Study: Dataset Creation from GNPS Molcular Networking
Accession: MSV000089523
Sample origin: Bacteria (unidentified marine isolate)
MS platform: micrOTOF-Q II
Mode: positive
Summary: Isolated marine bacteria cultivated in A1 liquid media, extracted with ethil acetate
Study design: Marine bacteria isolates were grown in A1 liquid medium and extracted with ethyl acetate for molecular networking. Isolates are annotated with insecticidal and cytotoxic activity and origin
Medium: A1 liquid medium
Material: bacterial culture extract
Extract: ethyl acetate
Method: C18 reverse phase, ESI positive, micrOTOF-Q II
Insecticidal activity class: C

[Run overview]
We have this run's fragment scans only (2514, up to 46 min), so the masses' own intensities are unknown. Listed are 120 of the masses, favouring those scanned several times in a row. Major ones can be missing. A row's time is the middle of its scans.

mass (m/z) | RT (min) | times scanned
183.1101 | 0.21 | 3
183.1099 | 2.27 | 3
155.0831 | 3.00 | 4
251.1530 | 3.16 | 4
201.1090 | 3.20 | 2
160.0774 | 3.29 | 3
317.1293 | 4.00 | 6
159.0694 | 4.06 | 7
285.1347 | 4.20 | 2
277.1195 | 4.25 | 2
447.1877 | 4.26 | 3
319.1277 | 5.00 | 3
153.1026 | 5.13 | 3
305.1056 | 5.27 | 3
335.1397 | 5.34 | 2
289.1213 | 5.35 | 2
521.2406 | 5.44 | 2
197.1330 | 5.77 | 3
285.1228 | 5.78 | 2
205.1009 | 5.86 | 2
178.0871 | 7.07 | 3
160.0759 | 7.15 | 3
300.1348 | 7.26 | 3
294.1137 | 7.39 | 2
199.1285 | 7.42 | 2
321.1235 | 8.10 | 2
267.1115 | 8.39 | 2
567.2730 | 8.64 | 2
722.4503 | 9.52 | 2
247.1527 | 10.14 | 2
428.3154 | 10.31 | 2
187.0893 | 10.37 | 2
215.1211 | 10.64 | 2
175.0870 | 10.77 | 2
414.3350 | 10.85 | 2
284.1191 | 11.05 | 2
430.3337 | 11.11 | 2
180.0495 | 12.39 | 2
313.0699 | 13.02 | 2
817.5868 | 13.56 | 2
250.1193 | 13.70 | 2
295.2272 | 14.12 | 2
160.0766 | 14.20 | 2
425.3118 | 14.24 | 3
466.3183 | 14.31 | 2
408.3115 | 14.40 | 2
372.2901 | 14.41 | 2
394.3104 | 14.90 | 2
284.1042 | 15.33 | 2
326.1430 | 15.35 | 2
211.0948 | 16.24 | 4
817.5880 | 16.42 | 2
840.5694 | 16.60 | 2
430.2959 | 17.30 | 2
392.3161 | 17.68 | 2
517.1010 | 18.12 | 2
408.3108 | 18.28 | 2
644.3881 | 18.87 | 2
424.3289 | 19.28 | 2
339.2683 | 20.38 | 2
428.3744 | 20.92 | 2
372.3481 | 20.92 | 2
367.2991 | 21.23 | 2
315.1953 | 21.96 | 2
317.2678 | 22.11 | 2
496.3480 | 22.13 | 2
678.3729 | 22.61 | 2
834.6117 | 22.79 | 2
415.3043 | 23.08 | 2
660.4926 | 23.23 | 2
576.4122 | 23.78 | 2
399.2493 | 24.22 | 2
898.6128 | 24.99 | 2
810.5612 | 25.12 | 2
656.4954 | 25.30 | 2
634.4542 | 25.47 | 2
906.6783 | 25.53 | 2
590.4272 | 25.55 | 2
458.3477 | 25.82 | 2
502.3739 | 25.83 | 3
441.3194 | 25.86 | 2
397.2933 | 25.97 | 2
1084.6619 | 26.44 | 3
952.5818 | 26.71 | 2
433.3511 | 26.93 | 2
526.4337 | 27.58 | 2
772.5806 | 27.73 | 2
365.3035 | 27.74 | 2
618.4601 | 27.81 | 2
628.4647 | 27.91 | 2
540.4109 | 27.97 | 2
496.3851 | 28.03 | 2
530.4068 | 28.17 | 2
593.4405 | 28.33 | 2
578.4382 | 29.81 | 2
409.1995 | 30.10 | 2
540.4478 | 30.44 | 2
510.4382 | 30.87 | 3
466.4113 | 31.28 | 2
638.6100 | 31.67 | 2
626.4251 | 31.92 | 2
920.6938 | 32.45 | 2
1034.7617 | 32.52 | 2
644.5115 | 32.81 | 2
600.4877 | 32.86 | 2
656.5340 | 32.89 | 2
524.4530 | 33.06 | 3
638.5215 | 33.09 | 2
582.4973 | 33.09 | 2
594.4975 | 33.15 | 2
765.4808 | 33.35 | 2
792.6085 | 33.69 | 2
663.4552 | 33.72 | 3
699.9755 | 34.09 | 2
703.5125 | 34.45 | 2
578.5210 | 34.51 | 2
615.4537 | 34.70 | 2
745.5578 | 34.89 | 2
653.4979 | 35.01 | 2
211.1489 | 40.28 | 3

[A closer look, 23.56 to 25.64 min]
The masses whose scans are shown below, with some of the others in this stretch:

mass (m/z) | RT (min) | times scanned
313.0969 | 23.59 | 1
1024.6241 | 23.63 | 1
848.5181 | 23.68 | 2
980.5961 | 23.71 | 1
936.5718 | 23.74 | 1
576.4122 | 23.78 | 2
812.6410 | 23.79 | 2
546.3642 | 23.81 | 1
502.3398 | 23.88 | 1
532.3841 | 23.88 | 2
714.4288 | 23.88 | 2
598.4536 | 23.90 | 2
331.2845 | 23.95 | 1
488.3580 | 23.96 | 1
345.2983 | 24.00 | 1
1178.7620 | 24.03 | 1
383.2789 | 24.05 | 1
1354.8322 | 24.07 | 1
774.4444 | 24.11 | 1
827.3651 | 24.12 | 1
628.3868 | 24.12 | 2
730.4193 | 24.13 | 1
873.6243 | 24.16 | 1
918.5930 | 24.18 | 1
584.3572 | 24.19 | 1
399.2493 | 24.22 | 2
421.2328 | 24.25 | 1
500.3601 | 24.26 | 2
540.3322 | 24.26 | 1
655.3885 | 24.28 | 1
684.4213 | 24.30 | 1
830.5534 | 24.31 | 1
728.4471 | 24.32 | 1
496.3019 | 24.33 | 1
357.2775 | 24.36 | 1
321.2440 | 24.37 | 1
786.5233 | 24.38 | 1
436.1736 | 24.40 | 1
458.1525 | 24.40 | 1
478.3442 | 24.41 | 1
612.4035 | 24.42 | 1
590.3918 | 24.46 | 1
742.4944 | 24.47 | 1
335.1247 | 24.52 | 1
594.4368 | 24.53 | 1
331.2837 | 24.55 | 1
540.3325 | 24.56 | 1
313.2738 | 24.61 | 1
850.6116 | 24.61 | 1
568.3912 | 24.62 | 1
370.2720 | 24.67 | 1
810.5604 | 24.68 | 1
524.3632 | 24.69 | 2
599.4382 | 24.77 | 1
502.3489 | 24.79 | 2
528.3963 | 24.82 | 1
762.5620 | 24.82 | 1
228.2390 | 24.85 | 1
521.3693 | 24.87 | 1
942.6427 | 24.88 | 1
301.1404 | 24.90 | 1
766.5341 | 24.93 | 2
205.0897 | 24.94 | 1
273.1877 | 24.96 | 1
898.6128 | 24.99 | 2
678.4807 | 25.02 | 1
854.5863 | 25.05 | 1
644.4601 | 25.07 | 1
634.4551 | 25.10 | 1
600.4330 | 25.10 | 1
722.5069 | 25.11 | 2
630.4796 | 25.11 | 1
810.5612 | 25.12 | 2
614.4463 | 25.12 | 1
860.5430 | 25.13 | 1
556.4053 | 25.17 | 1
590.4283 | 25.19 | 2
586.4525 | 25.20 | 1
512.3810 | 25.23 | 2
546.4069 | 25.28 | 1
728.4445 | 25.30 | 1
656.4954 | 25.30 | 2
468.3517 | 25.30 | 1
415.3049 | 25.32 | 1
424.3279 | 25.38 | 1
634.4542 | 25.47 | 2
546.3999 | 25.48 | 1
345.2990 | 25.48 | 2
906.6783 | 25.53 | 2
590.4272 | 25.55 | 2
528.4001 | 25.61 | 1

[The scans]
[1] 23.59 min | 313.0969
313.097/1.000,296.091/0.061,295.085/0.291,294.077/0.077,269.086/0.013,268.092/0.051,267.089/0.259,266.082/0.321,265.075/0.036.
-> C20H13N2O2+; most likely C20H12N2O2 as [M+H]+. No structure assigned.
Candidates for C20H12N2O2 [M+H]+, with the chance of each: 5,8-dihydroquinolino[4,3-b]acridine-6,13-dione, O=c1c2ccccc2[nH]c2cc3c(=O)[nH]c4ccccc4c3cc12 0.19; 5,12-dihydroquinolino[4,3-j]phenanthridine-6,13-dione, O=c1[nH]c2ccccc2c2cc3c(=O)[nH]c4ccccc4c3cc12 0.13; O=c1[nH]c2ccccc2c2c1c(=O)[nH]c1c3ccccc3ccc12 0.10; Quinacridone, O=c1c2ccccc2[nH]c2cc3c(=O)c4ccccc4[nH]c3cc12 0.07; 5,13-dihydroquinolino[2,3-a]acridine-8,14-dione, O=c1c2ccccc2[nH]c2c1ccc1[nH]c3ccccc3c(=O)c12 0.04; other 0.47
Annotated peaks: 313.097 precursor; 295.085 C20H11N2O+ (H2O lost); 267.089 C19H11N2+ (CH2O2 lost)

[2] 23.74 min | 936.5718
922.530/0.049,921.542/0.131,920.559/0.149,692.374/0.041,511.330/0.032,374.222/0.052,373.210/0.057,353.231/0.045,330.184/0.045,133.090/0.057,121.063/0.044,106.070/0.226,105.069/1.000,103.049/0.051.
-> By mass alone: 105.069 C8H9+, 103.049 C3H7N2O2+. Formula: undetermined. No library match.

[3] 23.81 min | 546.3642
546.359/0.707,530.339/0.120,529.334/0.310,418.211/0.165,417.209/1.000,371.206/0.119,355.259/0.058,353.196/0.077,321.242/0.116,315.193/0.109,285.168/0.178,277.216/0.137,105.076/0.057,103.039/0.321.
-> Formula C27H49N5O5 ([M+Na]+), rings plus double bonds: 6. No structure assigned.
Annotated peaks: 546.359 precursor; 529.334 C27H46N4NaO5+ (NH3 lost); 417.209 C19H30N4NaO5+ (C8H19N lost); 371.206 C18H28N4NaO3+ (C9H21NO2 lost); 321.242 C20H33O3+; 277.216 C18H29O2+; 103.039 C4H7O3+

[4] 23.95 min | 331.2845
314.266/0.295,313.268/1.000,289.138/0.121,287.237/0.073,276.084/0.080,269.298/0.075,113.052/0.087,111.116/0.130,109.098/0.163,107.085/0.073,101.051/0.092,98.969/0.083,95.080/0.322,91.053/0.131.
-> Ion formula probably C19H39O4+. Some main peaks are unassigned, so the spectrum may be mixed.

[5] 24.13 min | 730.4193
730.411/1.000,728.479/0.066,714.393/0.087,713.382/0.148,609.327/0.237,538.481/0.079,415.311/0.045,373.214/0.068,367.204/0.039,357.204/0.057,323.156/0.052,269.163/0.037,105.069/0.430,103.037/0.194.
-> Mass differences fit NH3 to 713.382. By mass alone: 105.069 C8H9+, 103.037 C4H7O3+. Formula: undetermined. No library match.

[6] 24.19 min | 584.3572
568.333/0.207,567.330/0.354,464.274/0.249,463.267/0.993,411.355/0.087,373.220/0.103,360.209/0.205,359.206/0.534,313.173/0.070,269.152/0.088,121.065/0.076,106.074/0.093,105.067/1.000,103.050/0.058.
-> By mass alone: 121.065 C8H9O+. Formula candidates: C32H51NNaO7+, score 0.20. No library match.

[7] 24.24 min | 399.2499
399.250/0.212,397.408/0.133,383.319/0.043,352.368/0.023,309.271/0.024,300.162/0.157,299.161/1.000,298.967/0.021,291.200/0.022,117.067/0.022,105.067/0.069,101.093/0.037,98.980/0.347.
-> Tentatively Tri(butoxyethyl)phosphate, CCCCOCCOP(=O)(OCCOCCCC)OCCOCCCC (C18H39O7P, [M+H]+).
Candidates for C18H39O7P [M+H]+, with the chance of each: Tri(butoxyethyl)phosphate, CCCCOCCOP(=O)(OCCOCCCC)OCCOCCCC 0.57; other 0.43
Annotated peaks: 399.250 precursor; 299.161 C12H28O6P+ (C6H12O lost)

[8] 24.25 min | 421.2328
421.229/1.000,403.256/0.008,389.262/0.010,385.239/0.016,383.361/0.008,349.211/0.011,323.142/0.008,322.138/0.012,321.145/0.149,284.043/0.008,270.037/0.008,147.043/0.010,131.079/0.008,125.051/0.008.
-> Elutes with scan 7, and together they fit one molecule, C18H39O7P, as [M+H]+ there and [M+Na]+ here. Tentatively Tri(butoxyethyl)phosphate, CCCCOCCOP(=O)(OCCOCCCC)OCCOCCCC (C18H39O7P, [M+Na]+).
Candidates for C18H39O7P [M+Na]+, with the chance of each: Tri(butoxyethyl)phosphate, CCCCOCCOP(=O)(OCCOCCCC)OCCOCCCC 0.61; other 0.39
Annotated peaks: 421.229 precursor; 321.145 C12H27NaO6P+ (C6H12O lost); 147.043 C9H7O2+

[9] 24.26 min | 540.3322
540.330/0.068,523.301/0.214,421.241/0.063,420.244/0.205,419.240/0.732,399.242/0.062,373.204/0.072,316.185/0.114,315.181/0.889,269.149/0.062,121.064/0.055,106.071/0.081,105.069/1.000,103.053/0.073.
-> Mass differences fit NH3 to 523.301. By mass alone: 105.069 C8H9+. Formula: undetermined. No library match.

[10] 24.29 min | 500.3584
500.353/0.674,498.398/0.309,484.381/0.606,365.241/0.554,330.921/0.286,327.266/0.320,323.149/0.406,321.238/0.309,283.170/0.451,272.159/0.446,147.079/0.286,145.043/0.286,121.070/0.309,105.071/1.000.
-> Formula: undetermined. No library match.

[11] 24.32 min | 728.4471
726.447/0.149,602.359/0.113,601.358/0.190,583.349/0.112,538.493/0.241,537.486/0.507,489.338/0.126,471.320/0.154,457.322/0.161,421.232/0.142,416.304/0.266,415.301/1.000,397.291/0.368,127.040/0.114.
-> Formula candidates: C38H67NO10P+, score 0.09. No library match.

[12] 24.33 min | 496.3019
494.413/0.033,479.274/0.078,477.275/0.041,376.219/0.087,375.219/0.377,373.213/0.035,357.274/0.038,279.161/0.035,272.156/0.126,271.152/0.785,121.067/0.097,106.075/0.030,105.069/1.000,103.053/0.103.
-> By mass alone: 105.069 C8H9+, 103.053 C8H7+. Formula candidates: C29H42N3O2S+, score 0.31. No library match.

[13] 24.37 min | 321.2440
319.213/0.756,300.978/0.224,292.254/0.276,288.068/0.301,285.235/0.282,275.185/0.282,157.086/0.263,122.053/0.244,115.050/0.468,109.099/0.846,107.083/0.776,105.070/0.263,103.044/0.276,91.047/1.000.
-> By mass alone: 105.070 C8H9+. Formula: undetermined. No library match.

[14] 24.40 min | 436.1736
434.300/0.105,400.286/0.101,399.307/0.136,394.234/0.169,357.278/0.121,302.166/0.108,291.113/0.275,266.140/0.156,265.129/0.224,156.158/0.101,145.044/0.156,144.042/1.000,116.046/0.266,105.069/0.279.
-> By mass alone: 105.069 C8H9+. Formula: undetermined. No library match.

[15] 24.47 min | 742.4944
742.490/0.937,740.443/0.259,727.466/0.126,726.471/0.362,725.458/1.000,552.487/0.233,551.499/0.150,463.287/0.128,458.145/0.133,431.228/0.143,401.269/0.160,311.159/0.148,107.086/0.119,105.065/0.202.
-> Mass differences fit NH3 to 725.458. By mass alone: 107.086 C8H11+. Formula: undetermined. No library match.

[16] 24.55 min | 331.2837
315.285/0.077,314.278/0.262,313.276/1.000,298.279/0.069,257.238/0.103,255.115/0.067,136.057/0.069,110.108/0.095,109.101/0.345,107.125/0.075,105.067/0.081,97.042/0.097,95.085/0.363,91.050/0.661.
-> By mass alone: 109.101 C8H13+, 95.085 C7H11+. Formula: undetermined. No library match.

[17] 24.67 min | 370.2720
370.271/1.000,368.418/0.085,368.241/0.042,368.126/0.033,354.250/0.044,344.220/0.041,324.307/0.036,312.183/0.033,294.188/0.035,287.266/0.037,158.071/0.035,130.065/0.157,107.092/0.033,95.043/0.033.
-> By mass alone: 130.065 C9H8N+. Formula: undetermined. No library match.

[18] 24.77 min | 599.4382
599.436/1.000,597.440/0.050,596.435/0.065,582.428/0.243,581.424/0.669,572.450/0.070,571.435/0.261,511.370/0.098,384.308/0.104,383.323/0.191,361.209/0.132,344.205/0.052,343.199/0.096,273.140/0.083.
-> Mass differences fit H2O to 581.424, CO to 571.435. Formula: undetermined. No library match.

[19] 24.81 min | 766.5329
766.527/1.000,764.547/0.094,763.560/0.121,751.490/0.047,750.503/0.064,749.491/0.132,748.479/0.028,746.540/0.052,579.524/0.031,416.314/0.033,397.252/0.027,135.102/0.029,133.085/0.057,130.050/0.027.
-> Ion formula probably C39H76NO13+. This scan alone may not settle the call.

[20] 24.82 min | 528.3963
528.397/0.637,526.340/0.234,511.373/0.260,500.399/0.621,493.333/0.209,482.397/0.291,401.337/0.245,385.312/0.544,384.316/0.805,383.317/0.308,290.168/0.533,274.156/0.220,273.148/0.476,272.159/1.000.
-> Mass differences fit CO to 500.399. Formula: undetermined. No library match.

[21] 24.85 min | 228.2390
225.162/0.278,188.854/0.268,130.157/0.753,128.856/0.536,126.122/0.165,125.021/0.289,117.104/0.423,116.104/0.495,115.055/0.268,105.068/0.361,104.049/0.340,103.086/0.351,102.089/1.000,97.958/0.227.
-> Formula: undetermined. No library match.

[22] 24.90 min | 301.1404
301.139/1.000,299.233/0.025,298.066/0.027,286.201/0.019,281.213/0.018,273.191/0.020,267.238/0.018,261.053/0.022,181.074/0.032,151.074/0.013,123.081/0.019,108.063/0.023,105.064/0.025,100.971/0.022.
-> The ion is C16H22NaO4+. Another ion of the same compound would help confirm this.

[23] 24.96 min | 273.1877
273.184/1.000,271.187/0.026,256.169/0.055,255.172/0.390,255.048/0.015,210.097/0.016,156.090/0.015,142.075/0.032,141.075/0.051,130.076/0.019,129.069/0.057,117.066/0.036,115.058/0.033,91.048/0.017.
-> Ion formula probably C18H25O2+.
Candidates for C18H24O2 [M+H]+, with the chance of each: Galaxolidone, CC1COC(=O)c2cc3c(cc21)C(C)(C)C(C)C3(C)C 0.27; other 0.73
Annotated peaks: 273.184 precursor; 255.172 C18H23O+ (H2O lost); 129.069 C10H9+ (C8H16O2 lost)

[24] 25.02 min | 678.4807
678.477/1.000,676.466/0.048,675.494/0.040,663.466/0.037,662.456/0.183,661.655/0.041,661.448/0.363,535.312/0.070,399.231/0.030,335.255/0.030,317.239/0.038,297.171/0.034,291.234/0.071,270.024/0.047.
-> C35H68NO11+; most likely C35H64O11 as [M+NH4]+. No structure assigned. This scan alone may not settle the call.
Candidates for C35H64O11 [M+NH4]+, with the chance of each: CCCCCCCCCc1ccc(OCCOCCOCCOCCOCCOCCOCCOCCOCCOCCO)cc1 0.40; CC(C)CCCCCCc1ccc(OCCOCCOCCOCCOCCOCCOCCOCCOCCOCCO)cc1 0.04; CCCCCCCCCc1ccccc1OCCOCCOCCOCCOCCOCCOCCOCCOCCOCCO 0.03; CC(C)C(C)CC(C)(C)c1ccc(OCCOCCOCCOCCOCCOCCOCCOCCOCCOCCO)cc1 0.03; CCCCCCC(C)(C)c1ccc(OCCOCCOCCOCCOCCOCCOCCOCCOCCOCCO)cc1 0.03; other 0.47
Annotated peaks: 678.477 precursor; 661.448 C35H65O11+ (NH3 lost); 535.312 C26H47O11+ (C9H21N lost); 335.255 C21H35O3+

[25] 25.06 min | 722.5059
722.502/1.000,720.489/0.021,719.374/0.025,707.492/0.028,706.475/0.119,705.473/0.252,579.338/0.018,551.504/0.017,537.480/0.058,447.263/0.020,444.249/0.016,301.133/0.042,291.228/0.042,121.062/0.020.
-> Ion formula probably C37H72NO12+. This scan alone may not settle the call.
Annotated peaks: 722.502 precursor; 705.473 C37H69O12+ (NH3 lost); 579.338 C28H51O12+ (C9H21N lost); 551.504 C35H67O4+ (C2H5NO8 lost); 291.228 C19H31O2+

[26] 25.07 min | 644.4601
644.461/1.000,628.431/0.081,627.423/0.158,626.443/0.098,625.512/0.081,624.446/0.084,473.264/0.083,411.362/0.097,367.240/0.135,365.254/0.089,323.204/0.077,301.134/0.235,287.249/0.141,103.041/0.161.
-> Mass differences fit H2O to 626.443, HF to 624.446. Formula: undetermined. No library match.

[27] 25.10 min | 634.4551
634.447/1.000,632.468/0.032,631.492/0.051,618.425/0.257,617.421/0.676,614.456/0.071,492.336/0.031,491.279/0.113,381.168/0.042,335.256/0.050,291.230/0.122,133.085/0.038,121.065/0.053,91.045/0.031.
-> Tentatively Nonoxynol-9, CCCCCCCCCc1ccc(OCCOCCOCCOCCOCCOCCOCCOCCOCCO)cc1 (C33H60O10, [M+NH4]+).
Candidates for C33H60O10 [M+NH4]+, with the chance of each: Nonoxynol-9, CCCCCCCCCc1ccc(OCCOCCOCCOCCOCCOCCOCCOCCOCCO)cc1 0.50; CCC(C)CCC(CC)c1ccc(OCCOCCOCCOCCOCCOCCOCCOCCOCCO)cc1 0.08; CCC(C)CC(C)(CC)c1ccc(OCCOCCOCCOCCOCCOCCOCCOCCOCCO)cc1 0.07; CCCCCCC(C)(C)c1ccc(OCCOCCOCCOCCOCCOCCOCCOCCOCCO)cc1 0.03; other 0.32
Annotated peaks: 634.447 precursor; 617.421 C33H61O10+ (NH3 lost); 491.279 C24H43O10+ (C9H21N lost); 335.256 C21H35O3+; 291.230 C19H31O2+; 133.085 C6H13O3+; 121.065 C8H9O+

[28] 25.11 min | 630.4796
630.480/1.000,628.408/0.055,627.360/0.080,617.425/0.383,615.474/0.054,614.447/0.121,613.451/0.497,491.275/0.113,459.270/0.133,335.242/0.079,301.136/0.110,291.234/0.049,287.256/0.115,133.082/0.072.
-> Ion formula probably C31H68NO11+. This scan alone may not settle the call.
Annotated peaks: 630.480 precursor; 614.447 C30H64NO11+ (CH4 lost); 613.451 C31H65O11+ (NH3 lost); 335.242 C17H35O6+; 287.256 C17H35O3+

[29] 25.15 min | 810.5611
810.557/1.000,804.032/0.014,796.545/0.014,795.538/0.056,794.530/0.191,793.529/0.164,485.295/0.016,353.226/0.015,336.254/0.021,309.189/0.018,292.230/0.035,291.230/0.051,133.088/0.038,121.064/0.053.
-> C41H80NO14+; most likely C41H76O14 as [M+NH4]+. No structure assigned.
Candidates for C41H76O14 [M+NH4]+, with the chance of each: CCCCCCCCCc1ccc(OCCOCCOCCOCCOCCOCCOCCOCCOCCOCCOCCOCCOCCO)cc1 0.52; CCC(C)CCC(CC)c1ccc(OCCOCCOCCOCCOCCOCCOCCOCCOCCOCCOCCOCCOCCO)cc1 0.04; other 0.44
Annotated peaks: 810.557 precursor; 793.529 C41H77O14+ (NH3 lost); 485.295 C22H45O11+; 353.226 C27H29+; 336.254 C20H34NO3+; 309.189 C14H29O7+; 291.230 C19H31O2+; 121.064 C8H9O+

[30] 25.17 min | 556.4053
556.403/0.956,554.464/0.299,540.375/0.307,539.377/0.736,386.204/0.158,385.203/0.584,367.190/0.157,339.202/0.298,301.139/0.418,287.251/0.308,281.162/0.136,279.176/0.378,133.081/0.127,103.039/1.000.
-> Mass differences fit NH3 to 539.377. By mass alone: 103.039 C4H7O3+. Formula: undetermined. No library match.

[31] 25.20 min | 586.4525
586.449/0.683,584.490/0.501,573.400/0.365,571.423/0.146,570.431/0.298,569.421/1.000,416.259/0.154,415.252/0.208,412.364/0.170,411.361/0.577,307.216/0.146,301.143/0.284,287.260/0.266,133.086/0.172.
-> Ion formula probably C29H64NO10+. This scan alone may not settle the call.

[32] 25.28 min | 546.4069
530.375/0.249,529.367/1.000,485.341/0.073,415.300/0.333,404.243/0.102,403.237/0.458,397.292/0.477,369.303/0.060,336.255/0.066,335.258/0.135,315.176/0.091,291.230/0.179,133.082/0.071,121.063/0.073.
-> C29H56NO8+; most likely C29H52O8 as [M+NH4]+. No structure assigned. This scan alone may not settle the call.
Annotated peaks: 529.367 C29H53O8+ (NH3 lost); 485.341 C27H49O7+ (C2H7NO lost); 415.300 C23H43O6+ (C6H13NO2 lost); 397.292 C23H41O5+ (C6H15NO3 lost); 315.176 C16H27O6+; 291.230 C19H31O2+

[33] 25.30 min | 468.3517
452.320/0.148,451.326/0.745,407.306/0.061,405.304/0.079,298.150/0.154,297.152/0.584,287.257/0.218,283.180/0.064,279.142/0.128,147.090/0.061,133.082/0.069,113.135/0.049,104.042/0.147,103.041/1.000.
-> Formula candidates: C23H50NO8+, score 0.22. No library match.

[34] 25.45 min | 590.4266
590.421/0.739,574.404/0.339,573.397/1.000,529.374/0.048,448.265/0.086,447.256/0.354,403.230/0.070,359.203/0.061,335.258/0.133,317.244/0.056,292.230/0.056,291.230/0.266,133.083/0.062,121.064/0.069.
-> Ion formula probably C31H60NO9+.
Candidates for C31H56O9 [M+NH4]+, with the chance of each: CCCCCCCCCc1ccc(OCCOCCOCCOCCOCCOCCOCCOCCO)cc1 0.13; CCCCCCC(C)(C)c1ccc(OCCOCCOCCOCCOCCOCCOCCOCCO)cc1 0.07; other 0.80
Annotated peaks: 590.421 precursor; 573.397 C31H57O9+ (NH3 lost); 529.374 C29H53O8+ (C2H7NO lost); 447.256 C22H39O9+ (C9H21N lost); 403.230 C20H35O8+ (C11H25NO lost); 359.203 C18H31O7+; 317.244 C21H33O2+; 291.230 C19H31O2+; 121.064 C8H9O+

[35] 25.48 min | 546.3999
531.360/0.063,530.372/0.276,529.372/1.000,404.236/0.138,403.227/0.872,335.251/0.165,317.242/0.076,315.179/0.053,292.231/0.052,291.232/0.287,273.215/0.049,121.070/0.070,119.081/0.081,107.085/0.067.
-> C29H56NO8+; most likely C29H52O8 as [M+NH4]+. No structure assigned. This scan alone may not settle the call.
Candidates for C29H52O8 [M+NH4]+, with the chance of each: CCCCCCC(C)(C)c1ccc(OCCOCCOCCOCCOCCOCCOCCO)cc1 0.06; CCCCCCCCCc1ccc(OCCOCCOCCOCCOCCOCCOCCO)cc1 0.04; other 0.90
Annotated peaks: 529.372 C29H53O8+ (NH3 lost); 315.179 C16H27O6+; 291.232 C19H31O2+; 107.085 C8H11+

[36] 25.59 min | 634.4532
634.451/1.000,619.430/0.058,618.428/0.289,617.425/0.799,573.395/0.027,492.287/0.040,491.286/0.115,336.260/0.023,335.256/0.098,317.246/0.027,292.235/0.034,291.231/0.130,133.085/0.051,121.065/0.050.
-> Tentatively Nonoxynol-9, CCCCCCCCCc1ccc(OCCOCCOCCOCCOCCOCCOCCOCCOCCO)cc1 (C33H60O10, [M+NH4]+).
Candidates for C33H60O10 [M+NH4]+, with the chance of each: Nonoxynol-9, CCCCCCCCCc1ccc(OCCOCCOCCOCCOCCOCCOCCOCCOCCO)cc1 0.53; CCC(C)CCC(CC)c1ccc(OCCOCCOCCOCCOCCOCCOCCOCCOCCO)cc1 0.08; CCC(C)CC(C)(CC)c1ccc(OCCOCCOCCOCCOCCOCCOCCOCCOCCO)cc1 0.07; CCCCCCC(C)(C)c1ccc(OCCOCCOCCOCCOCCOCCOCCOCCOCCO)cc1 0.03; other 0.29
Annotated peaks: 634.451 precursor; 617.425 C33H61O10+ (NH3 lost); 491.286 C24H43O10+ (C9H21N lost); 335.256 C21H35O3+; 291.231 C19H31O2+; 133.085 C6H13O3+; 121.065 C8H9O+

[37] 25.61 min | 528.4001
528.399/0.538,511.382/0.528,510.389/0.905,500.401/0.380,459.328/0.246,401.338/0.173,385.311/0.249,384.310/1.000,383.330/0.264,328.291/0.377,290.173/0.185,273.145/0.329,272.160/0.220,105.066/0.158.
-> C28H54N3O6+; most likely C28H53N3O6 as [M+H]+. No structure assigned.
Annotated peaks: 528.399 precursor; 510.389 C28H52N3O5+ (H2O lost); 500.401 C27H54N3O5+ (CO lost); 384.310 C22H42NO4+ (C6H12N2O2 lost); 383.330 C27H43O+; 290.173 C17H24NO3+; 273.145 C12H21N2O5+; 272.160 C12H22N3O4+; 105.066 C3H9N2O2+

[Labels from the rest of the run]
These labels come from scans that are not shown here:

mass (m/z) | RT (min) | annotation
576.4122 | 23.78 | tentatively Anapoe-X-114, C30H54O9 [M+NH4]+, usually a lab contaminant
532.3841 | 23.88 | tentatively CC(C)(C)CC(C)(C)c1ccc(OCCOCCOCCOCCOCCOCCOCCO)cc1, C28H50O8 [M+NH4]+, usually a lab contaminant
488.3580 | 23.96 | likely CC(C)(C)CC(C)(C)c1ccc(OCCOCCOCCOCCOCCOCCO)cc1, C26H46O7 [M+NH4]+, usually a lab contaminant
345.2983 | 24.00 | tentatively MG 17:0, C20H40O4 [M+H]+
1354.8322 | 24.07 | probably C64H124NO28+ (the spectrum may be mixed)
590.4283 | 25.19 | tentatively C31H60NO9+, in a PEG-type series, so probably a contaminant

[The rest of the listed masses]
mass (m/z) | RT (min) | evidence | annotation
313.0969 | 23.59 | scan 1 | probably C20H12N2O2 [M+H]+
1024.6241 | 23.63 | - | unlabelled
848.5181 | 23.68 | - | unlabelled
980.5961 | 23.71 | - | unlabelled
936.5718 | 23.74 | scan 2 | unlabelled
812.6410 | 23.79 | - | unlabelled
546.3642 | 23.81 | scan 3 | probably C27H49N5O5 [M+Na]+
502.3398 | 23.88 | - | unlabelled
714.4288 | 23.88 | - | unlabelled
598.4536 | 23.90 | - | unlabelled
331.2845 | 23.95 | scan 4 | tentatively C19H39O4+ (the spectrum may be mixed)
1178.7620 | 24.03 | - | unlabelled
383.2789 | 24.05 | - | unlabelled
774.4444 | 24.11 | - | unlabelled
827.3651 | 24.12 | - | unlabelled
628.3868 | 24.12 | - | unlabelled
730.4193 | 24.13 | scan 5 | unlabelled
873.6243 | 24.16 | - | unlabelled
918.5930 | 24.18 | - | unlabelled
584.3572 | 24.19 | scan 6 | unlabelled
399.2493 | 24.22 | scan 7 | tentatively Tri(butoxyethyl)phosphate, C18H39O7P [M+H]+, usually a lab contaminant
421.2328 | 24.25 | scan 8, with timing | probably [M+Na]+ of the molecule that gives 399.2493 (tentatively Tri(butoxyethyl)phosphate), usually a lab contaminant
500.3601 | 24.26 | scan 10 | unlabelled
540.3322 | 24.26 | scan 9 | unlabelled
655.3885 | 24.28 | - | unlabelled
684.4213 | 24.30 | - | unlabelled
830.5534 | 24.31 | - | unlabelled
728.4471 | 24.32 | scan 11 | unlabelled
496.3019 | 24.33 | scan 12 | unlabelled
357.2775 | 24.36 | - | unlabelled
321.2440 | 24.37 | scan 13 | unlabelled
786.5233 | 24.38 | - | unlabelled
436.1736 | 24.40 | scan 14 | unlabelled
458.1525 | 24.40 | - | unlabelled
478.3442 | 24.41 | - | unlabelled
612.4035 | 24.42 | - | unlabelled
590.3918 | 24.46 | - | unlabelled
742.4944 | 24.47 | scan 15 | unlabelled
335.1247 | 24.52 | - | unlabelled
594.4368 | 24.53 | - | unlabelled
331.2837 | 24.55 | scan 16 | unlabelled
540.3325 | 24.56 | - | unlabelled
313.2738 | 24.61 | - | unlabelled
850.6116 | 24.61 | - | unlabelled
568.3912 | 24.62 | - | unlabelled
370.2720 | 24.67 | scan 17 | unlabelled
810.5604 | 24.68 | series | likely an ethoxylated polymer, one of a series 44.026 Da apart in neutral mass
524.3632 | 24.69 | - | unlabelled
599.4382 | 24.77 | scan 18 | unlabelled
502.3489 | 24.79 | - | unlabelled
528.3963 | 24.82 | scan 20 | unlabelled
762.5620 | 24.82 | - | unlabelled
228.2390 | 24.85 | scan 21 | unlabelled
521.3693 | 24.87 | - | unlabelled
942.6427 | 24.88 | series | likely an ethoxylated polymer, one of a series 44.026 Da apart in neutral mass
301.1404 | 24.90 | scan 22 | probably C16H22NaO4+
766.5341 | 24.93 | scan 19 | tentatively C39H76NO13+, in a PEG-type series, so probably a contaminant
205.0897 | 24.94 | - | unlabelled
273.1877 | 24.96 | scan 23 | tentatively C18H25O2+
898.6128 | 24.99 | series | likely an ethoxylated polymer, one of a series 44.026 Da apart in neutral mass
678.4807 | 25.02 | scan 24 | probably C35H64O11 [M+NH4]+, in a PEG-type series, so probably a contaminant
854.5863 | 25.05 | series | likely an ethoxylated polymer, one of a series 44.026 Da apart in neutral mass
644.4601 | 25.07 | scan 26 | unlabelled
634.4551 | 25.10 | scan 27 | tentatively Nonoxynol-9, C33H60O10 [M+NH4]+, usually a lab contaminant
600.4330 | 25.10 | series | likely an ethoxylated polymer, one of a series 44.026 Da apart in neutral mass
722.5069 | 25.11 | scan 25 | tentatively C37H72NO12+, in a PEG-type series, so probably a contaminant
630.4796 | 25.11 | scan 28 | tentatively C31H68NO11+
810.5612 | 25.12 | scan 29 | probably C41H76O14 [M+NH4]+, in a PEG-type series, so probably a contaminant
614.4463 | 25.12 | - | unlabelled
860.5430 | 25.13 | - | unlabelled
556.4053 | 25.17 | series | likely an ethoxylated polymer, one of a series 44.026 Da apart in neutral mass
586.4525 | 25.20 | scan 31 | tentatively C29H64NO10+
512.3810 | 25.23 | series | likely an ethoxylated polymer, one of a series 44.026 Da apart in neutral mass
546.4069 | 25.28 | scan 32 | probably C29H52O8 [M+NH4]+
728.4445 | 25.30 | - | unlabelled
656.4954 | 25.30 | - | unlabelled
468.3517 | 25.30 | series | likely an ethoxylated polymer, one of a series 44.026 Da apart in neutral mass
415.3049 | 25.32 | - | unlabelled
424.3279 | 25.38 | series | likely an ethoxylated polymer, one of a series 44.026 Da apart in neutral mass
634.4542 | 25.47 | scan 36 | tentatively Nonoxynol-9, C33H60O10 [M+NH4]+, usually a lab contaminant
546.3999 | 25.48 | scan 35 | probably C29H52O8 [M+NH4]+, in a PEG-type series, so probably a contaminant
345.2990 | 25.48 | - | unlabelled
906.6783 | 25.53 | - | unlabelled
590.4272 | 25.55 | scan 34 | tentatively C31H60NO9+, in a PEG-type series, so probably a contaminant
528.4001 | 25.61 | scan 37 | probably C28H53N3O6 [M+H]+

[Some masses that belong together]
- At 24.22 min, 2 masses probably come from one molecule, tentatively Tri(butoxyethyl)phosphate (C18H39O7P), usually a lab contaminant: 399.2493 [M+H]+ and 421.2328 [M+Na]+.